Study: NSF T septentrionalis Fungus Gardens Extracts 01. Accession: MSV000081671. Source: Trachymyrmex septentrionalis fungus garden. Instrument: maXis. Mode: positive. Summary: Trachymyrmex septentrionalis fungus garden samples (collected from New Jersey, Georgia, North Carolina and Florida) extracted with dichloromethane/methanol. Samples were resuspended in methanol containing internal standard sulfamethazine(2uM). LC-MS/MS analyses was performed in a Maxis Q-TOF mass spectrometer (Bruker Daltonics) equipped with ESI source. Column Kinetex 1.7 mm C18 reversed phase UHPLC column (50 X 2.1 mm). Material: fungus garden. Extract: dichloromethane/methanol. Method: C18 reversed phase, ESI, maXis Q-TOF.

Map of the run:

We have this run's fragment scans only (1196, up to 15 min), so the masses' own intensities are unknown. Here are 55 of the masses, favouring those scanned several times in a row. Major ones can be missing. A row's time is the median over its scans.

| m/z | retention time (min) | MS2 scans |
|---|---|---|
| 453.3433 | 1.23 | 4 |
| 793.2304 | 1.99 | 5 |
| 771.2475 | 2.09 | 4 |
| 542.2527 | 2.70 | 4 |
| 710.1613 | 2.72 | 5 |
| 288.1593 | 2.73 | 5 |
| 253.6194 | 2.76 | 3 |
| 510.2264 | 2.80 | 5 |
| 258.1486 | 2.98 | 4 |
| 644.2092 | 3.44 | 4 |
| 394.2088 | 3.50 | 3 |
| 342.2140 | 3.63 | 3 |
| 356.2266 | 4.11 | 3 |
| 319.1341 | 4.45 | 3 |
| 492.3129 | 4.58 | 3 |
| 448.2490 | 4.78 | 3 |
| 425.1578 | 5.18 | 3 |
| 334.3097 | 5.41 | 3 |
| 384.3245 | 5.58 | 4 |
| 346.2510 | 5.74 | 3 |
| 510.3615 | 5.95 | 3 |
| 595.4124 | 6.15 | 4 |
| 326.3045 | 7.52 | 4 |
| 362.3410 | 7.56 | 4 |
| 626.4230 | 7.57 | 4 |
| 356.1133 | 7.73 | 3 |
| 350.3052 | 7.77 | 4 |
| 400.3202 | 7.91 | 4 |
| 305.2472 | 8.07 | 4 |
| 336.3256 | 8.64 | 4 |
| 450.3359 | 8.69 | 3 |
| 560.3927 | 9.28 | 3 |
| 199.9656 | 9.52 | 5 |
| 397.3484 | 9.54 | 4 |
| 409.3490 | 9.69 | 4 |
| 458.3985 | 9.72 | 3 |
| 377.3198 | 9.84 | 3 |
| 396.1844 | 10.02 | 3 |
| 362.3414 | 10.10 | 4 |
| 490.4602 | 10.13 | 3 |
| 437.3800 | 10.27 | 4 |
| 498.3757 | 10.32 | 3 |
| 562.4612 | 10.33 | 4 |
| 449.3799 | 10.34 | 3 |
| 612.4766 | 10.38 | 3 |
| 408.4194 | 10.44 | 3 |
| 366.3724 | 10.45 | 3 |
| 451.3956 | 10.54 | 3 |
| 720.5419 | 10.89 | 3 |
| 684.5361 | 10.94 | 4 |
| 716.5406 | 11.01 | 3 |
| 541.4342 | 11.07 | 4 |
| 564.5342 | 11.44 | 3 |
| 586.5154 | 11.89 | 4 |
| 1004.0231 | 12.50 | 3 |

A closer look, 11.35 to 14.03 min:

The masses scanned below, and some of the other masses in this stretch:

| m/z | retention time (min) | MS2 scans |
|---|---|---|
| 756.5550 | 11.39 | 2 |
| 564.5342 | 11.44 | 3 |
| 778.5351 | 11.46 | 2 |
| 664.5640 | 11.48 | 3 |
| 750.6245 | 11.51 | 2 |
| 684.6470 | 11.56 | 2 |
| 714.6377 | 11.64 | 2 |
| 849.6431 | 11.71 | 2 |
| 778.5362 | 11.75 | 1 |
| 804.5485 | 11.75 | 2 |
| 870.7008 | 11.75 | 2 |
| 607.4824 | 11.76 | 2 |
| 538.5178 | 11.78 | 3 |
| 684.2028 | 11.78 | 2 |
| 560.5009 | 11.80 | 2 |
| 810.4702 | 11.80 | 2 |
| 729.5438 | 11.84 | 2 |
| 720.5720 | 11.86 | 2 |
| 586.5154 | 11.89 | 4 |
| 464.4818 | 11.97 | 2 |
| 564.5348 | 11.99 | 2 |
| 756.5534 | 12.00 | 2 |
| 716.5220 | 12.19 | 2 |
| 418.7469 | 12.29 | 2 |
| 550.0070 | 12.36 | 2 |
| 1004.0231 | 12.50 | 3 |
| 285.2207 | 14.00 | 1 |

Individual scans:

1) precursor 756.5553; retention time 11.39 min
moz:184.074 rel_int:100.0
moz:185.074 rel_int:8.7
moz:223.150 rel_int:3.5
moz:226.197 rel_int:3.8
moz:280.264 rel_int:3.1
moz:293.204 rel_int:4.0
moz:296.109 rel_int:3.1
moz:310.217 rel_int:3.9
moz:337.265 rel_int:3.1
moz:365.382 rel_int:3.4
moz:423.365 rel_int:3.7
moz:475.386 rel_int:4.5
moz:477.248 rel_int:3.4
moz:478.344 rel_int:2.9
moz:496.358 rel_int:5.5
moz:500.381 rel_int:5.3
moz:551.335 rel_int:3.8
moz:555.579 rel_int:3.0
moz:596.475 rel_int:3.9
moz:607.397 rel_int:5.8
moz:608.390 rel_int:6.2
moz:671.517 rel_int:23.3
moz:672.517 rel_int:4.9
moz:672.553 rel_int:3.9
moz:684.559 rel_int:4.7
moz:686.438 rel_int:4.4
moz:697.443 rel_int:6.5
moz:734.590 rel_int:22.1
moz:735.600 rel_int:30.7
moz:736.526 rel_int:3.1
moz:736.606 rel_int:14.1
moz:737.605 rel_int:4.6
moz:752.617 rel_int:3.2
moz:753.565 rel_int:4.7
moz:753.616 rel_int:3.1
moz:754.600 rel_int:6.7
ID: Level 3: PC 34:3 | C42H78NO8P | [M+H]+.

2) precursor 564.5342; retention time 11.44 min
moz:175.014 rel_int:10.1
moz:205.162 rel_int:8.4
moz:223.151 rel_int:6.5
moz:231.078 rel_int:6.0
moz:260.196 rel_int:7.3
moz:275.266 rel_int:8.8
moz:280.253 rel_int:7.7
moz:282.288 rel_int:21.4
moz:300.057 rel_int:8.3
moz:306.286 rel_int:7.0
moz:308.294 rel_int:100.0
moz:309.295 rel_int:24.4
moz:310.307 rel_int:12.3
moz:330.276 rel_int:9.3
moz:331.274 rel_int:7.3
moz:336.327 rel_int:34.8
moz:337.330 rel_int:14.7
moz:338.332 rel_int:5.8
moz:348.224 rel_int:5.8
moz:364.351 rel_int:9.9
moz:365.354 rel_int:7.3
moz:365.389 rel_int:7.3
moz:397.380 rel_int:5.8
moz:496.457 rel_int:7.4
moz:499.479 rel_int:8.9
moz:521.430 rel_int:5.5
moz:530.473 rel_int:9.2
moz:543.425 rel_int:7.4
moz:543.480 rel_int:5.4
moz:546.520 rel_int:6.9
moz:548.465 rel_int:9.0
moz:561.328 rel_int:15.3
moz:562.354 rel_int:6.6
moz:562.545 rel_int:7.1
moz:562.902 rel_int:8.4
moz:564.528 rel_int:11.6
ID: Ion formula C36H70NO3+; adduct and structure open.
Fragment ions:
564.528 = C36H70NO3+ (precursor)
336.327 = C22H42NO+
308.294 = C20H38NO+

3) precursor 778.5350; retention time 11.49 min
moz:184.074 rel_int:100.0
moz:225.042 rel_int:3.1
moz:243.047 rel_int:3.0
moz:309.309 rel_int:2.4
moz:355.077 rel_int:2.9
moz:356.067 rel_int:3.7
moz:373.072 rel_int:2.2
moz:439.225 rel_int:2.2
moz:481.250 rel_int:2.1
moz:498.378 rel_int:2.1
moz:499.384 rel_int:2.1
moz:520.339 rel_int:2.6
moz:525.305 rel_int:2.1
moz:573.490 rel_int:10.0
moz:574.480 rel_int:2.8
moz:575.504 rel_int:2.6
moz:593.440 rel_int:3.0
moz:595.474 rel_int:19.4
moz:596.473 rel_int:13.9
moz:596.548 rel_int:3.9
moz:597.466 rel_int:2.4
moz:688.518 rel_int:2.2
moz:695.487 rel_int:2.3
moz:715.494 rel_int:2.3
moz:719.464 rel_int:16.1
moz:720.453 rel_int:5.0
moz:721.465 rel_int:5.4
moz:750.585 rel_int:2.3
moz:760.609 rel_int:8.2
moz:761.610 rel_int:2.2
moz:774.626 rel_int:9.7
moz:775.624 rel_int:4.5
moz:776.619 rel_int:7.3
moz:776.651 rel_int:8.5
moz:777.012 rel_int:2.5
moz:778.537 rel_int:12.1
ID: Elutes with scan 1, and the two masses fit one molecule, C42H78NO8P, as [M+H]+ there and [M+Na]+ here. Going by this scan only: Probably PC 36:6, C44H76NO8P, as [M+H]+.
Fragment ions:
778.537 = C44H77NO8P+ (precursor)
719.464 = C41H68O8P+ (C3H9N lost)
184.074 = C5H15NO4P+

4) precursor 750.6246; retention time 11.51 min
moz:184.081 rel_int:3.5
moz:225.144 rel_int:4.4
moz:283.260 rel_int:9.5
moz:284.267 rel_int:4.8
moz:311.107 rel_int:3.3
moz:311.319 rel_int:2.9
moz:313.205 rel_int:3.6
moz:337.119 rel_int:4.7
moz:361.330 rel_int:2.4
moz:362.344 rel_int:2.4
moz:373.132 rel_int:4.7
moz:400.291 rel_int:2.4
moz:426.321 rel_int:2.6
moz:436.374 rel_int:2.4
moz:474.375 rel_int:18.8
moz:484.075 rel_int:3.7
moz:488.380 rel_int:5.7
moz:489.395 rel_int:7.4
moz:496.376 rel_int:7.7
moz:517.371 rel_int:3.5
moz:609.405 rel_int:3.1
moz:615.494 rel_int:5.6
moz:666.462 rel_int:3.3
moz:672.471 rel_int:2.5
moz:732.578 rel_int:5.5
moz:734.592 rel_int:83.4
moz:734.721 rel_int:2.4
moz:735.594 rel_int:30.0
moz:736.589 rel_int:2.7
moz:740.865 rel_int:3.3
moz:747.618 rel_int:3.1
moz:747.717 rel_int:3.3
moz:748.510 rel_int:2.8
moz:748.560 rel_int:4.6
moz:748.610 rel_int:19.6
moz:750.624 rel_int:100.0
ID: Ion formula C45H84NO7+; adduct and structure open.
Fragment ions:
750.624 = C45H84NO7+ (precursor)
734.592 = C44H80NO7+ (CH4 lost)
489.395 = C31H53O4+
184.081 = C5H14NO6+

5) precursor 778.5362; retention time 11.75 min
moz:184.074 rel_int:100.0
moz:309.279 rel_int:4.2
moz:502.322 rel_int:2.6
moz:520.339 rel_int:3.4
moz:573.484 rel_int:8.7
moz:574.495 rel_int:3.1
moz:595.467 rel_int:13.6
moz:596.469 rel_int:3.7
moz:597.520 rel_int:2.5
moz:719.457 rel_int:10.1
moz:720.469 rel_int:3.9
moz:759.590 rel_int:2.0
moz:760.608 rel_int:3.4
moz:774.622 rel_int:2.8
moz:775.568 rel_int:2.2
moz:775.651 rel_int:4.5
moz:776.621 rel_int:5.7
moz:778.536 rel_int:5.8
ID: Lipid: PC 36:6 (C44H76NO8P, [M+H]+).
Fragment ions:
778.536 = C44H77NO8P+ (precursor)
595.467 = C32H68O7P+ (C12H9NO lost)
573.484 = C37H65O4+
309.279 = C20H37O2+
184.074 = C5H15NO4P+

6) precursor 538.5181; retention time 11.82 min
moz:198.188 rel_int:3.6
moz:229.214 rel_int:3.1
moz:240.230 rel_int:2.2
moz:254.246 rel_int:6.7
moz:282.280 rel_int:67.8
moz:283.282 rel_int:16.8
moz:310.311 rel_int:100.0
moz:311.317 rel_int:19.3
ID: Ion C34H68NO3+, likely [M+H]+ of C34H67NO3; structure open.
Fragment ions:
310.311 = C20H40NO+
282.280 = C18H36NO+

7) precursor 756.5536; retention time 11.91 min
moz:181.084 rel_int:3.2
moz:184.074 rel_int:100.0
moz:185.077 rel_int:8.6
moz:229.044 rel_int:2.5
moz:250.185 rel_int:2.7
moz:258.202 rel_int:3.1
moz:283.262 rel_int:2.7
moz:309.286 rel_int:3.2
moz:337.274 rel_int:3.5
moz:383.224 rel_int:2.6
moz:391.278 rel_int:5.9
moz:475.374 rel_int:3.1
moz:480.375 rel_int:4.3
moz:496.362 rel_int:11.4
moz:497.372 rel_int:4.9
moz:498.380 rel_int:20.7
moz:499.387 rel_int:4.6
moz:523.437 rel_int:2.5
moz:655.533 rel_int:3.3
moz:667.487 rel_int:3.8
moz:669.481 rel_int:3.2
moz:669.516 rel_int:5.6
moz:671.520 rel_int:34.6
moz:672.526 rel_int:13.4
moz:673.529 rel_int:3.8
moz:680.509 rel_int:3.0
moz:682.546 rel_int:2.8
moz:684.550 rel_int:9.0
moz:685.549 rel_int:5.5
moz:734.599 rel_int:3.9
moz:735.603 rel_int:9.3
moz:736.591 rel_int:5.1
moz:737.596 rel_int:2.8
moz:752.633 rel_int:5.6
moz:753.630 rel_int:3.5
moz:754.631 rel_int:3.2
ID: phosphatidylcholine; PC 34:3; C42H78NO8P; [M+H]+.
Fragment ions:
184.074 = C5H15NO4P+

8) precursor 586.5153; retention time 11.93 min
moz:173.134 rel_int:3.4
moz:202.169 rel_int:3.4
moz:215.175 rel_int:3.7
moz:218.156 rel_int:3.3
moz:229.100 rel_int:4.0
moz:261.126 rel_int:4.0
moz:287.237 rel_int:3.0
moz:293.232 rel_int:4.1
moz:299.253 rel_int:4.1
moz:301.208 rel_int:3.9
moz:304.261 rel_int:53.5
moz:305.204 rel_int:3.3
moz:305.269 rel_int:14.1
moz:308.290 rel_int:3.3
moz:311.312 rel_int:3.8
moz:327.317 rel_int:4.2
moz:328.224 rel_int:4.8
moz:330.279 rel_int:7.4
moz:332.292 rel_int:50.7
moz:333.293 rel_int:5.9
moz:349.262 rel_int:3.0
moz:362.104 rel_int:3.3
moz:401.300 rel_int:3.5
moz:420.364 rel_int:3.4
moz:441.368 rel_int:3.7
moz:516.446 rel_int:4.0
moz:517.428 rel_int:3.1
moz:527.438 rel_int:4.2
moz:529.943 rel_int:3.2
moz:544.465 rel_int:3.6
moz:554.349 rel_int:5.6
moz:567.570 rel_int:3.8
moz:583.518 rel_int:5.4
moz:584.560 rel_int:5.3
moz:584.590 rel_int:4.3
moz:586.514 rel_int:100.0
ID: Ion formula C36H69NNaO3+; adduct and structure open. Another ion of the same compound would help confirm this.
Fragment ions:
586.514 = C36H69NNaO3+ (precursor)
441.368 = C28H50NaO2+ (C8H19NO lost)
332.292 = C20H39NNaO+
304.261 = C18H35NNaO+
287.237 = C20H31O+

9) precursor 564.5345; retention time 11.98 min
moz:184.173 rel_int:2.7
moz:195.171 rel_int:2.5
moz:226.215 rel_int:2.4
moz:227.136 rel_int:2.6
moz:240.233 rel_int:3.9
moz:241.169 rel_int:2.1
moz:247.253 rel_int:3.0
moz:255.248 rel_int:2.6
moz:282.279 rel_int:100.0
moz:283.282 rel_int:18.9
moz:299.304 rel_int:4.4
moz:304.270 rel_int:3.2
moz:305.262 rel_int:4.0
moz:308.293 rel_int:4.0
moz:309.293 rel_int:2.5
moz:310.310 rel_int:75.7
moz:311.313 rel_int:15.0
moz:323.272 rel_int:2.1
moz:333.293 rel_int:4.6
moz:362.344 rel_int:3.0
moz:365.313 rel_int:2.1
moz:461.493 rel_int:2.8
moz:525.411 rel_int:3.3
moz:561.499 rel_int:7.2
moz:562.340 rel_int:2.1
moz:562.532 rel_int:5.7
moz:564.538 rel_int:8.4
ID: Ion formula C36H70NO3+; adduct and structure open.
Fragment ions:
564.538 = C36H70NO3+ (precursor)
310.310 = C20H40NO+
282.279 = C18H36NO+

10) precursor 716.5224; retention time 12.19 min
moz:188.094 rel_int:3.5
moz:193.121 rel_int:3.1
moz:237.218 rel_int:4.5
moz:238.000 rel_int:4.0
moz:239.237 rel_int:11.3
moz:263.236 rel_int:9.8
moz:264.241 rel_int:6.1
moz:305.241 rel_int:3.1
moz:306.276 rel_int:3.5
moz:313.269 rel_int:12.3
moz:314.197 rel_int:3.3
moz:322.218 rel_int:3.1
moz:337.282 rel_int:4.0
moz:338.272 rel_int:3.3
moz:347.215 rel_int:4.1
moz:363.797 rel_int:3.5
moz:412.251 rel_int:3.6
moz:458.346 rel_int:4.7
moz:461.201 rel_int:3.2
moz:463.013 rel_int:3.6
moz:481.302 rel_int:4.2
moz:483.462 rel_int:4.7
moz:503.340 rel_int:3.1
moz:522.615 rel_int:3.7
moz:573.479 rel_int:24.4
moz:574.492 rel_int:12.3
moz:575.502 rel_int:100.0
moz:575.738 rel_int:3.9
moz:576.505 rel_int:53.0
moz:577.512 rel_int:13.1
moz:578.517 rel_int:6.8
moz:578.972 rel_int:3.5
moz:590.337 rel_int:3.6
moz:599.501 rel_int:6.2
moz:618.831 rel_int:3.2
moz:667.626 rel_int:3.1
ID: Lipid: PE 34:2 (C39H74NO8P, [M+H]+).
Fragment ions:
575.502 = C37H67O4+ (C2H8NO4P lost)
263.236 = C18H31O+
239.237 = C16H31O+

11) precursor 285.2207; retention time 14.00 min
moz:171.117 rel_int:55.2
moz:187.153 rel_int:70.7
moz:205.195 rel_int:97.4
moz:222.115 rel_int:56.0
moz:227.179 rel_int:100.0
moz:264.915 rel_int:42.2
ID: Ion formula probably C20H29O+.
Fragment ions:
227.179 = C17H23+ (C3H6O lost)
205.195 = C15H25+ (C5H4O lost)
171.117 = C13H15+ (C7H14O lost)
Candidates for C20H30O2 [M+H-H2O]+, with the chance of each:
Daturabietatriene, CC(C)(O)c1ccc2c(c1)CCC1C(C)(CO)CCCC21C 0.16
something else 0.84

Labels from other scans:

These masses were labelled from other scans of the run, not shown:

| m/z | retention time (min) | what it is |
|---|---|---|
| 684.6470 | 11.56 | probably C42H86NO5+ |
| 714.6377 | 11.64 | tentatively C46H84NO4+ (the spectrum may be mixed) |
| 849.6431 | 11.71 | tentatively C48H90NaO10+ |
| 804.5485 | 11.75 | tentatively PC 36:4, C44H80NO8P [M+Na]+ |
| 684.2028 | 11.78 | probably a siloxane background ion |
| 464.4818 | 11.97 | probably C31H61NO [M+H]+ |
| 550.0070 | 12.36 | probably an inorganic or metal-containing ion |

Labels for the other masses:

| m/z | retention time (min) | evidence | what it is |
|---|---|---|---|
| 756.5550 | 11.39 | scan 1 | PC 34:3, C42H78NO8P [M+H]+ |
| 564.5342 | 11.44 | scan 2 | C36H70NO3+ |
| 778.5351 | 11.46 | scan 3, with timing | likely PC 36:6, C44H76NO8P [M+H]+, though it may just be [M+Na]+ of the molecule that gives 756.5550 (PC 34:3) |
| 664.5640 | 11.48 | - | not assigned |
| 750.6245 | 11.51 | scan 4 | C45H84NO7+ |
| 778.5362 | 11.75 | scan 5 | PC 36:6, C44H76NO8P [M+H]+ |
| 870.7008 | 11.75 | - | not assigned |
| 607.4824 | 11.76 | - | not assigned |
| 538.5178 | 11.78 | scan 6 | probably C34H67NO3 [M+H]+ |
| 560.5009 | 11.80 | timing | probably [M+Na]+ of the molecule that gives 538.5178 (C34H67NO3) |
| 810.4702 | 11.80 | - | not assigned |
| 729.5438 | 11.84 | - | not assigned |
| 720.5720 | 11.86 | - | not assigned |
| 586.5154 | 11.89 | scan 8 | probably C36H69NNaO3+ |
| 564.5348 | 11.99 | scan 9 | C36H70NO3+ |
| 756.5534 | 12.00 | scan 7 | PC 34:3, C42H78NO8P [M+H]+ |
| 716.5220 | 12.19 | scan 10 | PE 34:2, C39H74NO8P [M+H]+ |
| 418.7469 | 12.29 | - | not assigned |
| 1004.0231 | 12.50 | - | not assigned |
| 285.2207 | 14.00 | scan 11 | tentatively C20H29O+ |

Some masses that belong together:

- At 11.78 min, 2 masses probably come from one molecule, C34H67NO3: 538.5178 [M+H]+ and 560.5009 [M+Na]+.